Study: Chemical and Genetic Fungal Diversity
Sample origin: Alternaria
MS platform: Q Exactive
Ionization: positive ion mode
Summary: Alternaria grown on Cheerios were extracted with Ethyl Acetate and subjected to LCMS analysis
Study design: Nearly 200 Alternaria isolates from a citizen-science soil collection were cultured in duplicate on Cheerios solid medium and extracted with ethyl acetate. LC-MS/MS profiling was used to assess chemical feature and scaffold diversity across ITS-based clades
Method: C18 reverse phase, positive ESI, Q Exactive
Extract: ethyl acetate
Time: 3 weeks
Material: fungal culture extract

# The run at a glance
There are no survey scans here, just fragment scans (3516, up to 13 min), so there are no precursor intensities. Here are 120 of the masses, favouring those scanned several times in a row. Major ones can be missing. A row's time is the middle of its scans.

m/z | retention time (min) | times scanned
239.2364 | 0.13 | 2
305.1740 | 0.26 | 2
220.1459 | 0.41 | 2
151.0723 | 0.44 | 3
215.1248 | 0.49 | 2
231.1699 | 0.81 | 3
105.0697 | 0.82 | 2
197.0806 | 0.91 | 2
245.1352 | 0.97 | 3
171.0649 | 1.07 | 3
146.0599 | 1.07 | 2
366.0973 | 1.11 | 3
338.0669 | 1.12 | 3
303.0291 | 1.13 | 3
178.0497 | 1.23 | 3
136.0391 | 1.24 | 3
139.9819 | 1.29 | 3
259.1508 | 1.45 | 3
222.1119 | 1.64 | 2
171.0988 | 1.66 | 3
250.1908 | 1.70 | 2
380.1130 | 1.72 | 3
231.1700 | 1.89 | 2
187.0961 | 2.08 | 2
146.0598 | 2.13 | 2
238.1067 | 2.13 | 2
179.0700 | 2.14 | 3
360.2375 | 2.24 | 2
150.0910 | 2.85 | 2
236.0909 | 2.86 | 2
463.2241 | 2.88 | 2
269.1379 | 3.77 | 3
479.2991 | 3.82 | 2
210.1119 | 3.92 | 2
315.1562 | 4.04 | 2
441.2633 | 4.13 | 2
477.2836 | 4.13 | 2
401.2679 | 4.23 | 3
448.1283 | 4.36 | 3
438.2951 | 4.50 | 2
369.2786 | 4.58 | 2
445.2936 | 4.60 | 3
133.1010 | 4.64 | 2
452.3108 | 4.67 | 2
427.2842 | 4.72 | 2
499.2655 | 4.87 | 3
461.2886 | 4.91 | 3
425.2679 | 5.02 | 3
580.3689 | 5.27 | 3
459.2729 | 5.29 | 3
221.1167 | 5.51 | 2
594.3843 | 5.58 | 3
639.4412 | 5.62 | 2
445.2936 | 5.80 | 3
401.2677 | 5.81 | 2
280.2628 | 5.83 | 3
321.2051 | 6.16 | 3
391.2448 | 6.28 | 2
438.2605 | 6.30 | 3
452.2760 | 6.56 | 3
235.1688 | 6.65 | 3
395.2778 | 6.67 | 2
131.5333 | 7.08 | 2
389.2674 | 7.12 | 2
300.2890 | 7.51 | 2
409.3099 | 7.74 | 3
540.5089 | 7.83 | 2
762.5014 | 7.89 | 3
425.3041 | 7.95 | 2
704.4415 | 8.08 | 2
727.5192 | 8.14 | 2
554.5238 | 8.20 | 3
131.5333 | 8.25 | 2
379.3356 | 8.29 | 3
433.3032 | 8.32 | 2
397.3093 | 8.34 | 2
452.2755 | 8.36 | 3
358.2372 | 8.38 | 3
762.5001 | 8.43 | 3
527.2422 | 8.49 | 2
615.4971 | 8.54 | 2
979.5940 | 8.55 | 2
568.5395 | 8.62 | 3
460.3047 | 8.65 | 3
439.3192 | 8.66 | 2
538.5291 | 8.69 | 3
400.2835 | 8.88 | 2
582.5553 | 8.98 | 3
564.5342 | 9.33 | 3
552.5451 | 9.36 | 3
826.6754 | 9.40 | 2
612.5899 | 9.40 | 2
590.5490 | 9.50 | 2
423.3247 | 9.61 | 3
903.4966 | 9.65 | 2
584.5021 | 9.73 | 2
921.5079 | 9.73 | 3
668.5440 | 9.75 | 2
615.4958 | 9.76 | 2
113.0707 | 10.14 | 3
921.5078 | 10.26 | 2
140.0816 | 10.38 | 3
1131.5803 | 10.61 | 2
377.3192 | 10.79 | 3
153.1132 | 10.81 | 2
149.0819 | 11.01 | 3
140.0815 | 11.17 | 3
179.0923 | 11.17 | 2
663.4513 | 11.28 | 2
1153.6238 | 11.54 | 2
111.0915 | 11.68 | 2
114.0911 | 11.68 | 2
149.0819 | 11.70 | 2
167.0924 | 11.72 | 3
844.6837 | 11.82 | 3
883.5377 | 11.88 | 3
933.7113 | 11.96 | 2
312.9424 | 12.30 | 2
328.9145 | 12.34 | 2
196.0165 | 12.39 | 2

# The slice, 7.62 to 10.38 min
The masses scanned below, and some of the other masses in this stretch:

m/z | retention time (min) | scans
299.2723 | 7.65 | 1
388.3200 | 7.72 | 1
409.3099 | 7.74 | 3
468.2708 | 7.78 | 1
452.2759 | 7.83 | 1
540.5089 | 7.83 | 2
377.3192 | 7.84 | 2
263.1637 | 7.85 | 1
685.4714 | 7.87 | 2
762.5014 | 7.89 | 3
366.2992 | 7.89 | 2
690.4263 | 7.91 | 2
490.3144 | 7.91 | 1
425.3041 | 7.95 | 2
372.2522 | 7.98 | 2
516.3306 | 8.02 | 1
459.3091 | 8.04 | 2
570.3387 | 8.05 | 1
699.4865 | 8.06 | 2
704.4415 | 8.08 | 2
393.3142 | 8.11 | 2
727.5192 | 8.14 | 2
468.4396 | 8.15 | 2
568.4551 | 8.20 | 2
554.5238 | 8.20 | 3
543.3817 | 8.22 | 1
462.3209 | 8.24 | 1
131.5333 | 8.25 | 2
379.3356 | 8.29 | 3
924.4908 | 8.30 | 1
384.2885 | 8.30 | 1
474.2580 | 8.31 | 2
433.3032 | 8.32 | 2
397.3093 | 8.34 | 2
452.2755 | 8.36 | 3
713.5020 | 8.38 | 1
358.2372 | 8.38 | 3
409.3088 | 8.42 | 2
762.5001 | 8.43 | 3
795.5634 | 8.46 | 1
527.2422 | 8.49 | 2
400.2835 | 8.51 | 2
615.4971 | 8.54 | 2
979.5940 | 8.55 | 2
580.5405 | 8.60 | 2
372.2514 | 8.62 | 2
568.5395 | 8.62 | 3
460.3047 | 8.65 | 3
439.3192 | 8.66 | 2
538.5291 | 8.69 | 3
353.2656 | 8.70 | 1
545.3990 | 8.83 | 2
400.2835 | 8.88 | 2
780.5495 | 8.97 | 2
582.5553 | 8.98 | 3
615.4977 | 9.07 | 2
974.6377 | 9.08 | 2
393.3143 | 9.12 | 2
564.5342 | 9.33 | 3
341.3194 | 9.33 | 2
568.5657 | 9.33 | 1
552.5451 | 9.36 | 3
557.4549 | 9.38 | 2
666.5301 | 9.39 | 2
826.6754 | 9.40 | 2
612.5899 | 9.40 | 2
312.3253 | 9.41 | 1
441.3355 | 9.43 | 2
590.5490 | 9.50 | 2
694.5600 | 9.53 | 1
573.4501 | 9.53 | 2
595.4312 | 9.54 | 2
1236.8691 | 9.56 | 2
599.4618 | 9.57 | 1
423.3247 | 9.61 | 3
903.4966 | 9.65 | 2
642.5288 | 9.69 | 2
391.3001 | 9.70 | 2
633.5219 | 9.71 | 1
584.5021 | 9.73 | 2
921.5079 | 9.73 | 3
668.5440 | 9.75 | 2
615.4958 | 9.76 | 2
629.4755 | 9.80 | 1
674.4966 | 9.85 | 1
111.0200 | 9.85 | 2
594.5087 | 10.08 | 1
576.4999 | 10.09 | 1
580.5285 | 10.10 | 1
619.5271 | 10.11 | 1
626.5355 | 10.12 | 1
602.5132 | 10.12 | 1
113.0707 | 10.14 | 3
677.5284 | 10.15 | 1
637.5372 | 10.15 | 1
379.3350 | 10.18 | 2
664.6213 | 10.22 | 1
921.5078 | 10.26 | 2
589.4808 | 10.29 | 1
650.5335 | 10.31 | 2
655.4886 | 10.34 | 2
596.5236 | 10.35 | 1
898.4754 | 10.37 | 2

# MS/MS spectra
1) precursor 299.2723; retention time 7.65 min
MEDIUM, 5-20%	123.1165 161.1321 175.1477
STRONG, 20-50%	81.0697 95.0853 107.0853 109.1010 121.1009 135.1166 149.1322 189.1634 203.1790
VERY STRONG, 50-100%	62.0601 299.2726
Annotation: The ion is C22H35+.
Fragment ions: 299.2726: C22H35+ precursor | 203.1790: C15H23+ loss of C7H12 | 189.1634: C14H21+ | 175.1477: C13H19+ | 161.1321: C12H17+ | 149.1322: C11H17+ | 135.1166: C10H15+ | 123.1165: C9H15+ | 109.1010: C8H13+ | 107.0853: C8H11+ | 95.0853: C7H11+ | 81.0697: C6H9+

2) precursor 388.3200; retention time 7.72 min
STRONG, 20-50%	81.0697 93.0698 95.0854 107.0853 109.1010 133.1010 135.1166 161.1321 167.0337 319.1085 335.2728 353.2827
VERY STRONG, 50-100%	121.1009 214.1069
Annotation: Likely formula C25H38O2 ([M+NH4]+, ion C25H42NO2+).
Fragment ions: 353.2827: C25H37O+ loss of H2O + NH3 | 335.2728: C25H35+ loss of 2 H2O + NH3 | 161.1321: C12H17+ | 135.1166: C10H15+ | 133.1010: C10H13+ | 109.1010: C8H13+ | 107.0853: C8H11+ | 95.0854: C7H11+ | 93.0698: C7H9+ | 81.0697: C6H9+

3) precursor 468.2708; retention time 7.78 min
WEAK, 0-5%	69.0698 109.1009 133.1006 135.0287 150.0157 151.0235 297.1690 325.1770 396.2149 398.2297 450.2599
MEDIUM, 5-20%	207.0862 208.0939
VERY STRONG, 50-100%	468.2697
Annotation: Likely formula C26H39NO5 ([M+Na]+, ion C26H39NNaO5+).
Fragment ions: 468.2697: C26H39NNaO5+ precursor | 450.2599: C26H37NNaO4+ loss of H2O | 398.2297: C22H33NNaO4+ loss of C4H6O | 325.1770: C19H26NaO3+ | 297.1690: C16H25O5+ | 208.0939: C9H15NNaO3+ | 150.0157: C5H5NNaO3+ | 135.0287: C4H7O5+ | 133.1006: C10H13+ | 109.1009: C8H13+ | 69.0698: C5H9+

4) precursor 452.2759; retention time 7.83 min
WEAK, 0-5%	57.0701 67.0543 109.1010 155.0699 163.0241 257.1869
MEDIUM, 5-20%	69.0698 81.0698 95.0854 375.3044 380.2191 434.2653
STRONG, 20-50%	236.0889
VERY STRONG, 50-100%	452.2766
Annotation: Likely formula C26H39NO4 ([M+Na]+, ion C26H39NNaO4+).
Fragment ions: 452.2766: C26H39NNaO4+ precursor | 434.2653: C26H37NNaO3+ loss of H2O | 380.2191: C22H31NNaO3+ loss of C4H8O | 257.1869: C16H26NaO+ | 236.0889: C10H15NNaO4+ | 155.0699: C8H11O3+ | 109.1010: C8H13+ | 95.0854: C7H11+ | 81.0698: C6H9+ | 69.0698: C5H9+ | 67.0543: C5H7+ | 57.0701: C4H9+

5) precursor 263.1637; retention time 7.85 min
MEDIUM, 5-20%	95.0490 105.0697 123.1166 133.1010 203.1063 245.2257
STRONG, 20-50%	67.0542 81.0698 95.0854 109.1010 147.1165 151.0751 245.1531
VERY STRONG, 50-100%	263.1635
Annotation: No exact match. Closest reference: 1-methyl-4-(6-methylhept-5-en-2-yl)-2,3-dioxabicyclo[2.2.2]oct-5-ene, CC(C)=CCCC(C)C12C=CC(C)(CC1)OO2 ([M+H-H2O]+ 219.1743), shifted by +43.9898 (+CO2). That gives C16H23O3+. Treat the relationship as a lead only.
Fragment ions: 263.1635: C16H23O3+ precursor | 245.1531: C16H21O2+ loss of H2O | 203.1063: C13H15O2+ loss of C3H8O | 151.0751: C9H11O2+ | 147.1165: C11H15+ | 133.1010: C10H13+ | 123.1166: C9H15+ | 109.1010: C8H13+ | 105.0697: C8H9+ | 95.0854: C7H11+ | 95.0490: C6H7O+ | 81.0698: C6H9+ | 67.0542: C5H7+

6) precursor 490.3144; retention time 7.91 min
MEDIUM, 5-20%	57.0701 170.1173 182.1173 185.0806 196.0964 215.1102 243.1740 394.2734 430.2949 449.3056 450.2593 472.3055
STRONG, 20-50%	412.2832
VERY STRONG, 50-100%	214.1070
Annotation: The ion is best explained as C28H44NO6+.
Fragment ions: 472.3055: C28H42NO5+ loss of H2O | 430.2949: C26H40NO4+ loss of C2H4O2 | 412.2832: C26H38NO3+ loss of C2H6O3 | 394.2734: C26H36NO2+ | 243.1740: C17H23O+ | 214.1070: C10H16NO4+ | 196.0964: C10H14NO3+ | 185.0806: C9H13O4+ | 182.1173: C10H16NO2+ | 170.1173: C9H16NO2+ | 57.0701: C4H9+

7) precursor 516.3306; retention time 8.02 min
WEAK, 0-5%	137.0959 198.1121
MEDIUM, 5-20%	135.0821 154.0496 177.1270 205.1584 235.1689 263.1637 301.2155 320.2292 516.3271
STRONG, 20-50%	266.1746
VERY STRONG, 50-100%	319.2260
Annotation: Ion formula probably C30H46NO6+.
Fragment ions: 516.3271: C30H46NO6+ precursor | 319.2260: C20H31O3+ | 301.2155: C20H29O2+ | 266.1746: C15H24NO3+ | 263.1637: C16H23O3+ | 235.1689: C15H23O2+ | 205.1584: C14H21O+ | 198.1121: C10H16NO3+ | 177.1270: C12H17O+ | 154.0496: C7H8NO3+ | 137.0959: C9H13O+

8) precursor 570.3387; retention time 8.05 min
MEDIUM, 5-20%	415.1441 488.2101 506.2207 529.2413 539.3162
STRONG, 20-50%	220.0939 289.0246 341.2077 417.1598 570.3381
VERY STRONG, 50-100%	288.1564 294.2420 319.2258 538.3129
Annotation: Mass differences fit CH4O to 538.3129. Tentative formulas, best first: C26H53NO10P+ 0.31; C31H49NNaO7+ 0.09. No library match.

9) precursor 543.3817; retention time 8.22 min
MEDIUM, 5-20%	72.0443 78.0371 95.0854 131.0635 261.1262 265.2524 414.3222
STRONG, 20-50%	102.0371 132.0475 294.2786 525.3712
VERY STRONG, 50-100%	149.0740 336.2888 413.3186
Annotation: Likely formula C29H54N2O5S ([M+H]+, ion C29H55N2O5S+).
Fragment ions: 525.3712: C29H53N2O4S+ loss of H2O | 413.3186: C23H45N2O2S+ | 336.2888: C21H38NO2+ | 294.2786: C19H36NO+ | 265.2524: C18H33O+ | 149.0740: C5H13N2OS+ | 132.0475: C5H10NOS+ | 131.0635: C5H11N2S+ | 102.0371: C4H8NS+ | 95.0854: C7H11+ | 78.0371: C2H8NS+ | 72.0443: C3H6NO+
Candidates for C29H54N2O5S [M+H]+, with the chance of each: CCCCCCCCC=CCCCCCCCC(=O)SCCNC(=O)CCNC(=O)C(O)C(C)(C)CO (in silico) 0.11 | something else 0.89

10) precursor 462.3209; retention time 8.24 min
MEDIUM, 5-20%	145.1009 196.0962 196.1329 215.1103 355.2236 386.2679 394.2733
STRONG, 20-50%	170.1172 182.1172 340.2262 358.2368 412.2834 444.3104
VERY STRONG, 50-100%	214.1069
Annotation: Ion formula probably C27H44NO5+.
Fragment ions: 444.3104: C27H42NO4+ loss of H2O | 412.2834: C26H38NO3+ | 394.2733: C26H36NO2+ | 386.2679: C24H36NO3+ loss of C3H8O2 | 358.2368: C22H32NO3+ | 214.1069: C10H16NO4+ | 196.1329: C11H18NO2+ | 196.0962: C10H14NO3+ | 182.1172: C10H16NO2+ | 170.1172: C9H16NO2+ | 145.1009: C11H13+

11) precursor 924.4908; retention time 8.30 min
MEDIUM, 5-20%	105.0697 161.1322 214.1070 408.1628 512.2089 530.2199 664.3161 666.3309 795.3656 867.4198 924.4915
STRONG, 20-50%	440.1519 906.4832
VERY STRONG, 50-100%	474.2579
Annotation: By mass alone: 161.1322 C12H17+, 105.0697 C8H9+. No confident formula. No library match.

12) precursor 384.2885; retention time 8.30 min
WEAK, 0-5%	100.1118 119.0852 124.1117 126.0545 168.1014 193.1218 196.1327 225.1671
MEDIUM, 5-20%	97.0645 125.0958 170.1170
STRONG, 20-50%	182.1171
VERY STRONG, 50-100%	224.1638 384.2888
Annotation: Precursor ion composition C25H38NO2+; no structure assigned.
Fragment ions: 384.2888: C25H38NO2+ precursor | 224.1638: C13H22NO2+ | 196.1327: C11H18NO2+ | 193.1218: C12H17O2+ | 182.1171: C10H16NO2+ | 170.1170: C9H16NO2+ | 168.1014: C9H14NO2+ | 126.0545: C6H8NO2+ | 125.0958: C8H13O+ | 124.1117: C8H14N+ | 119.0852: C9H11+ | 100.1118: C6H14N+ | 97.0645: C6H9O+

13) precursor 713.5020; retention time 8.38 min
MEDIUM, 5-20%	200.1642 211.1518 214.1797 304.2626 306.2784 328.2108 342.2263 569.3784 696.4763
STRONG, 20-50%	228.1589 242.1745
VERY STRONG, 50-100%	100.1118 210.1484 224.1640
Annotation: Likely formula C37H65N3O9 ([M+NH4]+, ion C37H69N4O9+). Class: Peptidomimetics.
Fragment ions: 696.4763: C37H66N3O9+ loss of NH3 | 569.3784: C30H53N2O8+ | 342.2263: C18H32NO5+ | 328.2108: C17H30NO5+ | 306.2784: C20H36NO+ | 304.2626: C20H34NO+ | 242.1745: C13H24NO3+ | 228.1589: C12H22NO3+ | 224.1640: C13H22NO2+ | 214.1797: C12H24NO2+ | 210.1484: C12H20NO2+ | 200.1642: C11H22NO2+ | 100.1118: C6H14N+
Candidates for C37H65N3O9 [M+NH4]+, with the chance of each: CCC(C)C1C(=O)OC(C(C)C)C(=O)N(C)C(C(C)CC)C(=O)OC(C(C)C)C(=O)N(C)C(C(C)CC)C(=O)OC(CC(C)C)C(=O)N1C (in silico) 0.06 | CCC(C)C1OC(=O)C(C(C)C)N(C)C(=O)C(C(C)CC)OC(=O)C(C(C)C)N(C)C(=O)C(C(C)CC)OC(=O)C(CC(C)C)N(C)C1=O 0.05 | CCC(C)C1OC(=O)C(C(C)CC)N(C)C(=O)C(C(C)C)OC(=O)C(C(C)CC)N(C)C(=O)C(C(C)C)OC(=O)C(C(C)CC)N(C)C1=O (in silico) 0.03 | something else 0.86

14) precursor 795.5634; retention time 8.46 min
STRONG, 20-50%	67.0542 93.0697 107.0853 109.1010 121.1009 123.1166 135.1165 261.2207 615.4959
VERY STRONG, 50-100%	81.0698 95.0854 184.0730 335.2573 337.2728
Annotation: By mass alone: 135.1165 C10H15+, 123.1166 C9H15+, 109.1010 C8H13+, 107.0853 C8H11+, 95.0854 C7H11+, 93.0697 C7H9+, 81.0698 C6H9+, 67.0542 C5H7+. No confident formula. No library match.

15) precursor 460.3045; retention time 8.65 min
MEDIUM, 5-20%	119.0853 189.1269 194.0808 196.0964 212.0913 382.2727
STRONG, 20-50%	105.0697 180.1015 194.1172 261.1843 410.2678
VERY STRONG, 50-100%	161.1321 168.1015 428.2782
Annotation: The ion is C27H42NO5+.
Fragment ions: 428.2782: C26H38NO4+ loss of CH4O | 410.2678: C26H36NO3+ | 382.2727: C25H36NO2+ loss of C2H6O3 | 261.1843: C17H25O2+ | 212.0913: C10H14NO4+ | 196.0964: C10H14NO3+ | 194.1172: C11H16NO2+ | 194.0808: C10H12NO3+ | 189.1269: C13H17O+ | 180.1015: C10H14NO2+ | 168.1015: C9H14NO2+ | 161.1321: C12H17+ | 119.0853: C9H11+ | 105.0697: C8H9+

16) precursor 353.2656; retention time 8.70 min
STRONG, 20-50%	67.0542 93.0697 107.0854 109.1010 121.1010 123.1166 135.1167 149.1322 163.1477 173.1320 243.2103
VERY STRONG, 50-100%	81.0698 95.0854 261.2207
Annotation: By mass alone: 149.1322 C11H17+, 135.1167 C10H15+, 123.1166 C9H15+, 109.1010 C8H13+, 107.0854 C8H11+, 95.0854 C7H11+, 93.0697 C7H9+, 81.0698 C6H9+, 67.0542 C5H7+. Tentative formulas, best first: C19H38NaO4+ 0.13. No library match. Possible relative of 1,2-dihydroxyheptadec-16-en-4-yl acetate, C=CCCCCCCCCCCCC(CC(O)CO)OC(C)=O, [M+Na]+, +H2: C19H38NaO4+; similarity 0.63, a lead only.

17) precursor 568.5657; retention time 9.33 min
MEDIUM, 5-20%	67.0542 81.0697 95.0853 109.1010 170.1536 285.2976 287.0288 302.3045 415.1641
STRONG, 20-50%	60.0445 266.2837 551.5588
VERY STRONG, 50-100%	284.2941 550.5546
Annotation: C36H73NO3, [M+H]+: Cer 36:0;O2 or an isomer (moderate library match).
Fragment ions: 550.5546: C36H72NO2+ loss of H2O | 302.3045: C18H40NO2+ | 284.2941: C18H38NO+ | 266.2837: C18H36N+ | 109.1010: C8H13+ | 95.0853: C7H11+

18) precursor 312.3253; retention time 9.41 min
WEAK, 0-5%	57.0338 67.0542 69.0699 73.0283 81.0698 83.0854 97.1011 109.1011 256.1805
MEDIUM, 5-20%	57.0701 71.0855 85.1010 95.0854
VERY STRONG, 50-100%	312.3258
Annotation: The ion is C20H42NO+.
Fragment ions: 312.3258: C20H42NO+ precursor | 109.1011: C8H13+ | 97.1011: C7H13+ | 95.0854: C7H11+ | 85.1010: C6H13+ | 83.0854: C6H11+ | 81.0698: C6H9+ | 71.0855: C5H11+ | 69.0699: C5H9+ | 67.0542: C5H7+ | 57.0701: C4H9+ | 57.0338: C3H5O+

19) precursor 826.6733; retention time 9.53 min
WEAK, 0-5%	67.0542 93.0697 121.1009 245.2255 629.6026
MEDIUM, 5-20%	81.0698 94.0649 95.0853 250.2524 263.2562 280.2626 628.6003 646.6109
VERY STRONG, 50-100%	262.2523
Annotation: Likely formula C48H91NO9 ([M+H]+, ion C48H92NO9+).
Fragment ions: 646.6109: C42H80NO3+ | 628.6003: C42H78NO2+ | 280.2626: C18H34NO+ | 262.2523: C18H32N+ | 250.2524: C17H32N+ | 245.2255: C18H29+ | 95.0853: C7H11+ | 94.0649: C6H8N+ | 93.0697: C7H9+ | 81.0698: C6H9+ | 67.0542: C5H7+

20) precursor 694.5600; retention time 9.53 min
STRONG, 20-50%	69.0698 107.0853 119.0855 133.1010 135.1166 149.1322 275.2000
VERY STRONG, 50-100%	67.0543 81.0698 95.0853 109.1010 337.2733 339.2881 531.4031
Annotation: Best formula C41H75NO7 as [M+H]+; not identified further.
Fragment ions: 339.2881: C21H39O3+ | 337.2733: C21H37O3+ | 275.2000: C18H27O2+ | 149.1322: C11H17+ | 135.1166: C10H15+ | 133.1010: C10H13+ | 119.0855: C9H11+ | 109.1010: C8H13+ | 107.0853: C8H11+ | 95.0853: C7H11+ | 81.0698: C6H9+ | 69.0698: C5H9+ | 67.0543: C5H7+

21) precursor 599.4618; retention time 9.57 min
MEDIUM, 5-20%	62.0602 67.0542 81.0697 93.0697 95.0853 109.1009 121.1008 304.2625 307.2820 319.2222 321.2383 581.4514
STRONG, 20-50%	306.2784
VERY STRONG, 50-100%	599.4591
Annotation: Formula only (level 4): C33H62N2O7, [M+H]+.
Fragment ions: 599.4591: C33H63N2O7+ precursor | 581.4514: C33H61N2O6+ loss of H2O | 321.2383: C15H33N2O5+ | 319.2222: C15H31N2O5+ | 306.2784: C20H36NO+ | 304.2625: C20H34NO+ | 109.1009: C8H13+ | 95.0853: C7H11+ | 93.0697: C7H9+ | 81.0697: C6H9+ | 67.0542: C5H7+ | 62.0602: C2H8NO+

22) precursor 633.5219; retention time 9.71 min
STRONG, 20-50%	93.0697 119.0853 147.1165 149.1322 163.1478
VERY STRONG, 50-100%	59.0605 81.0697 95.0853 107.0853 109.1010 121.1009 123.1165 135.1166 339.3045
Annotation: Tentative formulas, best first: C43H69O3+ 0.80. Top candidate: [M+H]+ of C43H68O3. Assuming C43H69O3+: fragment formulas: 339.3045 C25H39+, 163.1478 C12H19+, 149.1322 C11H17+, 147.1165 C11H15+, 135.1166 C10H15+, 123.1165 C9H15+, 119.0853 C9H11+, 109.1010 C8H13+, 107.0853 C8H11+, 95.0853 C7H11+, 93.0697 C7H9+, 81.0697 C6H9+. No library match.

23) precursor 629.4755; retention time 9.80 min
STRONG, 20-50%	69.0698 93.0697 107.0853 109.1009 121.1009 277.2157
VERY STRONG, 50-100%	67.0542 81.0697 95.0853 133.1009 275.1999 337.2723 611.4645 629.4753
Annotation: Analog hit: DG 36:6 | [M+H]+ | delta +15.9949 | +O. So [M+H]+ of C39H64O6. Treat the relationship as a lead only.
Fragment ions: 629.4753: C39H65O6+ precursor | 277.2157: C18H29O2+ | 275.1999: C18H27O2+ | 133.1009: C10H13+ | 109.1009: C8H13+ | 107.0853: C8H11+ | 95.0853: C7H11+ | 93.0697: C7H9+ | 81.0697: C6H9+ | 69.0698: C5H9+ | 67.0542: C5H7+

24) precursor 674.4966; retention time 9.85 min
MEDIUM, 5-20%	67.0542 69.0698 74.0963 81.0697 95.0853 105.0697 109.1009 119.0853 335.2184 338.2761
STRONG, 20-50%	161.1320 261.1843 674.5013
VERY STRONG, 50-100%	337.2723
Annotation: Formula only (level 4): ion C40H68NO7+; adduct uncertain.
Fragment ions: 674.5013: C40H68NO7+ precursor | 337.2723: C21H37O3+ | 261.1843: C17H25O2+ | 161.1320: C12H17+ | 119.0853: C9H11+ | 109.1009: C8H13+ | 105.0697: C8H9+ | 95.0853: C7H11+ | 81.0697: C6H9+ | 74.0963: C4H12N+ | 69.0698: C5H9+ | 67.0542: C5H7+

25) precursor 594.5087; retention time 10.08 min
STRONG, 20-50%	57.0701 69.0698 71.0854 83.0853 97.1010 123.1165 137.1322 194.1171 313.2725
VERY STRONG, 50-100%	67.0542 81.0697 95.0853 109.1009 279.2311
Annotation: Ion formula probably C36H68NO5+.
Fragment ions: 313.2725: C19H37O3+ | 279.2311: C18H31O2+ | 194.1171: C11H16NO2+ | 137.1322: C10H17+ | 123.1165: C9H15+ | 109.1009: C8H13+ | 97.1010: C7H13+ | 95.0853: C7H11+ | 83.0853: C6H11+ | 81.0697: C6H9+ | 71.0854: C5H11+ | 69.0698: C5H9+ | 67.0542: C5H7+ | 57.0701: C4H9+

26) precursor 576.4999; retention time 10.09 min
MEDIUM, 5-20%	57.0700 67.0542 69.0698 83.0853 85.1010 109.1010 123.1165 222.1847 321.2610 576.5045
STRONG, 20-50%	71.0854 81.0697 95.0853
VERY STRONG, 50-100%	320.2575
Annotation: Ion formula probably C36H66NO4+. Another ion of the same compound would help confirm this.
Fragment ions: 320.2575: C20H34NO2+ | 222.1847: C14H24NO+ | 123.1165: C9H15+ | 109.1010: C8H13+ | 95.0853: C7H11+ | 85.1010: C6H13+ | 83.0853: C6H11+ | 81.0697: C6H9+ | 71.0854: C5H11+ | 69.0698: C5H9+ | 67.0542: C5H7+ | 57.0700: C4H9+

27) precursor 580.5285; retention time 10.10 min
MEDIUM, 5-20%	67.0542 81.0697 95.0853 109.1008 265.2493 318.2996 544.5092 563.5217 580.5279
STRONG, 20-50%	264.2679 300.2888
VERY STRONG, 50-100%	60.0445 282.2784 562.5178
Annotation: Tentatively the lipid Cer 36:2;O3 (C36H69NO4, [M+H]+).
Fragment ions: 580.5279: C36H70NO4+ precursor | 562.5178: C36H68NO3+ loss of H2O | 544.5092: C36H66NO2+ loss of 2 H2O | 318.2996: C18H40NO3+ | 300.2888: C18H38NO2+ | 282.2784: C18H36NO+ | 264.2679: C18H34N+ | 109.1008: C8H13+ | 95.0853: C7H11+ | 81.0697: C6H9+ | 67.0542: C5H7+ | 60.0445: C2H6NO+

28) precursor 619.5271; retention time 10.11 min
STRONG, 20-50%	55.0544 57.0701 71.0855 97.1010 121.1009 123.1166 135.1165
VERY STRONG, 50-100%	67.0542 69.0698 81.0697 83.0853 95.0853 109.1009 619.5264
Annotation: Ion formula probably C39H71O5+.
Fragment ions: 619.5264: C39H71O5+ precursor | 135.1165: C10H15+ | 123.1166: C9H15+ | 109.1009: C8H13+ | 97.1010: C7H13+ | 95.0853: C7H11+ | 83.0853: C6H11+ | 81.0697: C6H9+ | 71.0855: C5H11+ | 69.0698: C5H9+ | 67.0542: C5H7+ | 57.0701: C4H9+ | 55.0544: C4H7+

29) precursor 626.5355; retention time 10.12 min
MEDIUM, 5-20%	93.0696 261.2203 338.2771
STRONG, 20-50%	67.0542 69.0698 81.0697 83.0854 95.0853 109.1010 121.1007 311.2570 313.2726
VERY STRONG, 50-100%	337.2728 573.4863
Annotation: Ion formula probably C37H72NO6+.
Fragment ions: 573.4863: C37H65O4+ loss of 2 H2O + NH3 | 337.2728: C21H37O3+ | 313.2726: C19H37O3+ | 311.2570: C19H35O3+ | 261.2203: C18H29O+ | 109.1010: C8H13+ | 95.0853: C7H11+ | 93.0696: C7H9+ | 83.0854: C6H11+ | 81.0697: C6H9+ | 69.0698: C5H9+ | 67.0542: C5H7+

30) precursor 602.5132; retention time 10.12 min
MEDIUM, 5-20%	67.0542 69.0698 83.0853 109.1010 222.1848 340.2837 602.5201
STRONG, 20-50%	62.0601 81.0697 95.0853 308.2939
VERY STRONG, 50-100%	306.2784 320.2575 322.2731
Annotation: Ion formula probably C38H68NO4+. A better scan would help confirm this.
Fragment ions: 602.5201: C38H68NO4+ precursor | 340.2837: C20H38NO3+ | 322.2731: C20H36NO2+ | 320.2575: C20H34NO2+ | 308.2939: C20H38NO+ | 306.2784: C20H36NO+ | 222.1848: C14H24NO+ | 109.1010: C8H13+ | 95.0853: C7H11+ | 83.0853: C6H11+ | 81.0697: C6H9+ | 69.0698: C5H9+ | 67.0542: C5H7+ | 62.0601: C2H8NO+

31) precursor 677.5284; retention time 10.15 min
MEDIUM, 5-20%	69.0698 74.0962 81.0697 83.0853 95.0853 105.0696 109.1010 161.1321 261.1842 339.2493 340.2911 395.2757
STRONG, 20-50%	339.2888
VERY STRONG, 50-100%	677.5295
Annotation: Ion formula probably C39H74NaO7+. A better scan would help confirm this.
Fragment ions: 677.5295: C39H74NaO7+ precursor | 395.2757: C21H40NaO5+ | 339.2888: C21H39O3+ | 339.2493: C18H36NaO4+ | 261.1842: C17H25O2+ | 161.1321: C12H17+ | 109.1010: C8H13+ | 105.0696: C8H9+ | 95.0853: C7H11+ | 83.0853: C6H11+ | 81.0697: C6H9+ | 69.0698: C5H9+

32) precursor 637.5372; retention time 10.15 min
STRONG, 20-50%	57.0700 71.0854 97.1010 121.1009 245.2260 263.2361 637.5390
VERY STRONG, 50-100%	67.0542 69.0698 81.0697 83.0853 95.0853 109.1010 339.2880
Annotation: Ion formula probably C39H73O6+.
Fragment ions: 637.5390: C39H73O6+ precursor | 339.2880: C21H39O3+ | 263.2361: C18H31O+ | 245.2260: C18H29+ | 109.1010: C8H13+ | 97.1010: C7H13+ | 95.0853: C7H11+ | 83.0853: C6H11+ | 81.0697: C6H9+ | 71.0854: C5H11+ | 69.0698: C5H9+ | 67.0542: C5H7+ | 57.0700: C4H9+

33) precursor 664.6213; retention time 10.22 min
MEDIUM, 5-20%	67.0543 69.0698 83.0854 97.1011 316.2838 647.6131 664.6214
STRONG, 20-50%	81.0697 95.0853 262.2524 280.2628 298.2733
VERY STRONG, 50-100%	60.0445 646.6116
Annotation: Likely formula C42H81NO4 ([M+H]+, ion C42H82NO4+).
Fragment ions: 664.6214: C42H82NO4+ precursor | 646.6116: C42H80NO3+ loss of H2O | 316.2838: C18H38NO3+ | 298.2733: C18H36NO2+ | 280.2628: C18H34NO+ | 262.2524: C18H32N+ | 97.1011: C7H13+ | 95.0853: C7H11+ | 83.0854: C6H11+ | 81.0697: C6H9+ | 69.0698: C5H9+ | 67.0543: C5H7+ | 60.0445: C2H6NO+

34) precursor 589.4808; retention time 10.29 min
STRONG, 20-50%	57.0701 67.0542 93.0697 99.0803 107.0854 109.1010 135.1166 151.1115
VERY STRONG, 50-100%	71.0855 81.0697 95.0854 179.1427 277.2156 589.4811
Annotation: The ion is best explained as C37H65O5+.
Fragment ions: 589.4811: C37H65O5+ precursor | 277.2156: C18H29O2+ | 179.1427: C12H19O+ | 151.1115: C10H15O+ | 135.1166: C10H15+ | 109.1010: C8H13+ | 107.0854: C8H11+ | 99.0803: C6H11O+ | 95.0854: C7H11+ | 93.0697: C7H9+ | 81.0697: C6H9+ | 71.0855: C5H11+ | 67.0542: C5H7+ | 57.0701: C4H9+

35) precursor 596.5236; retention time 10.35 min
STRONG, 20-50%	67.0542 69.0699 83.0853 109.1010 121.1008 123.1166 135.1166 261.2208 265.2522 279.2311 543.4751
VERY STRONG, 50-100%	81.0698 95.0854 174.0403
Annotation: The ion is C36H70NO5+. Class: Fatty Acyls.
Fragment ions: 543.4751: C36H63O3+ loss of 2 H2O + NH3 | 279.2311: C18H31O2+ | 265.2522: C18H33O+ | 261.2208: C18H29O+ | 174.0403: C6H8NO5+ | 135.1166: C10H15+ | 123.1166: C9H15+ | 109.1010: C8H13+ | 95.0854: C7H11+ | 83.0853: C6H11+ | 81.0698: C6H9+ | 69.0699: C5H9+ | 67.0542: C5H7+

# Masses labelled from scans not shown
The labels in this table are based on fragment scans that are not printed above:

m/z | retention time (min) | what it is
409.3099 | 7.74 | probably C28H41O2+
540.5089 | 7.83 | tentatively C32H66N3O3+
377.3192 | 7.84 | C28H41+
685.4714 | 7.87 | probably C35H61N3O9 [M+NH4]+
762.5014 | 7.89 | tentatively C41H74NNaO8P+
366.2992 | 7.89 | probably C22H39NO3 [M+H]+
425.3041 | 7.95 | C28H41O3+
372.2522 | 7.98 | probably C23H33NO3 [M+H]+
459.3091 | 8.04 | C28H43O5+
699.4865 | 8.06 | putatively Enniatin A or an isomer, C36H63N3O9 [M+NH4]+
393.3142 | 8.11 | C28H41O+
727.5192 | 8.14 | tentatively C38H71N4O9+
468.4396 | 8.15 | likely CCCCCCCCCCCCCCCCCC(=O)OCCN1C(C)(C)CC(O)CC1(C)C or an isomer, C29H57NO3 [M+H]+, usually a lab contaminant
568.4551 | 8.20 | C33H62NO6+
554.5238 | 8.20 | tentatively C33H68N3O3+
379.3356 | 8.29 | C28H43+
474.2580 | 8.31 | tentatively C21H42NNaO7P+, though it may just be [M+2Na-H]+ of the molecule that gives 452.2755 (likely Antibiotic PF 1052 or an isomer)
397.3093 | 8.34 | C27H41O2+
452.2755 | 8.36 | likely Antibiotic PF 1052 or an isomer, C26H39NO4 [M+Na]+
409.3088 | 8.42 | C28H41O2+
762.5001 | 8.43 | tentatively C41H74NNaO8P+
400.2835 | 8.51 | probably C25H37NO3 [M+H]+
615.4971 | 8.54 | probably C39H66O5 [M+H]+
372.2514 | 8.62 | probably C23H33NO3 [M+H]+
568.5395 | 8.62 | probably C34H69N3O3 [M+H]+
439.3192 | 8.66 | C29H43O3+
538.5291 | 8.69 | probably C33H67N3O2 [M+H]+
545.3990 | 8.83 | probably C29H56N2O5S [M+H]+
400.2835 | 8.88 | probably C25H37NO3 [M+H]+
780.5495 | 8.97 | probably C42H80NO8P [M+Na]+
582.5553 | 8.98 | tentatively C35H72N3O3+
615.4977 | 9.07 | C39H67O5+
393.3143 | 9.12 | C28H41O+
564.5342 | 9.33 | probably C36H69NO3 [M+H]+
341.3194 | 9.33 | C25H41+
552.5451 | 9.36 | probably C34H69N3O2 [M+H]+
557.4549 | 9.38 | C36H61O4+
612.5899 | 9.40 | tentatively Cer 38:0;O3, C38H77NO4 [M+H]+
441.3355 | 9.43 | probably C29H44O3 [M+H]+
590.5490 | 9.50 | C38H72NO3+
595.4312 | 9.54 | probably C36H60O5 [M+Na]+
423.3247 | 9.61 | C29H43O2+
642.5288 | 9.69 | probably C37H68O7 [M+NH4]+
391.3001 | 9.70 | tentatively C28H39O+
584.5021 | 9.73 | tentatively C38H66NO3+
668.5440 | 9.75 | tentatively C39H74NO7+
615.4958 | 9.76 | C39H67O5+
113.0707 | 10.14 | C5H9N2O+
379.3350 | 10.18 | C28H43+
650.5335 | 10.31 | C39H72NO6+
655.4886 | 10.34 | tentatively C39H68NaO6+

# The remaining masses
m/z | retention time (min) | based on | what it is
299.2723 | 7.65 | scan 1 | C22H35+
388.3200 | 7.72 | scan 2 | probably C25H38O2 [M+NH4]+
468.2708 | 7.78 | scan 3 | probably C26H39NO5 [M+Na]+
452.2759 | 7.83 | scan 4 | probably C26H39NO4 [M+Na]+
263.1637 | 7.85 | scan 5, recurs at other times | C16H23O3+ (perhaps background, or a peak's tail)
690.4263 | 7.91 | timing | probably [M+Na]+ of the molecule that gives 685.4714 (C35H61N3O9)
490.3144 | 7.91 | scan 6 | C28H44NO6+
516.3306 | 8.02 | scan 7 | tentatively C30H46NO6+
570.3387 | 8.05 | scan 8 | unassigned
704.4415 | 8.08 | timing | probably [M+Na]+ of the molecule that gives 699.4865 (putatively Enniatin A or an isomer)
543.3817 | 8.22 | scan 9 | probably C29H54N2O5S [M+H]+
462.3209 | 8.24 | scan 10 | tentatively C27H44NO5+
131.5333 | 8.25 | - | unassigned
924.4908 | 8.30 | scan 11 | unassigned
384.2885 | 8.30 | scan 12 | C25H38NO2+
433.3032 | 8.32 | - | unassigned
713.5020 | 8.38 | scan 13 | probably C37H65N3O9 [M+NH4]+
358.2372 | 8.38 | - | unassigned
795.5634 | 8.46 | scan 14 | unassigned
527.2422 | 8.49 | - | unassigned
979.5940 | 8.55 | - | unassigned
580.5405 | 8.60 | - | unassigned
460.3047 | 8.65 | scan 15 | C27H42NO5+
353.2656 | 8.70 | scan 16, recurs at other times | unassigned (perhaps background, or a peak's tail)
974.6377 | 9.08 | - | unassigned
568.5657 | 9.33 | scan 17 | tentatively Cer 36:0;O2 or an isomer, C36H73NO3 [M+H]+
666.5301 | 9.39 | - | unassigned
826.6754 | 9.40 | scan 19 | probably C48H91NO9 [M+H]+
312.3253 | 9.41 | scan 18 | C20H42NO+
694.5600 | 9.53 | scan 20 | probably C41H75NO7 [M+H]+
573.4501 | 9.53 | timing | probably [M+H]+ of the molecule that gives 595.4312 (C36H60O5)
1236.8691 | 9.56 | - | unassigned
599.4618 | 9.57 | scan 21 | probably C33H62N2O7 [M+H]+
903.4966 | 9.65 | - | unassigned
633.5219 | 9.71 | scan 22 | unassigned
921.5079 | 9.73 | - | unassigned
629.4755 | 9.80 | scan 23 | probably C39H64O6 [M+H]+
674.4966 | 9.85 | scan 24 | C40H68NO7+
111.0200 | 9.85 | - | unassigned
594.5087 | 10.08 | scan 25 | tentatively C36H68NO5+
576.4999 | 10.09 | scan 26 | tentatively C36H66NO4+
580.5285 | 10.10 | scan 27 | tentatively Cer 36:2;O3, C36H69NO4 [M+H]+
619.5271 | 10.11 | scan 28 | tentatively C39H71O5+
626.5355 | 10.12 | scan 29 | tentatively C37H72NO6+
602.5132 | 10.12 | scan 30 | tentatively C38H68NO4+
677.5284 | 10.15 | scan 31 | tentatively C39H74NaO7+
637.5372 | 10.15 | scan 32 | tentatively C39H73O6+
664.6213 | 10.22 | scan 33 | probably C42H81NO4 [M+H]+
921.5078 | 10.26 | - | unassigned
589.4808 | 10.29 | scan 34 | C37H65O5+
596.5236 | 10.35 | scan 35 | C36H70NO5+
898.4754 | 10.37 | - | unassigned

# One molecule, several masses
- At 7.87 min, 2 masses probably come from one molecule, C35H61N3O9: 685.4714 [M+NH4]+ and 690.4263 [M+Na]+.
- At 8.06 min, 2 masses probably come from one molecule, putatively Enniatin A or an isomer (C36H63N3O9): 699.4865 [M+NH4]+ and 704.4415 [M+Na]+.
- At 9.54 min, 2 masses probably come from one molecule, C36H60O5: 595.4312 [M+Na]+ and 573.4501 [M+H]+.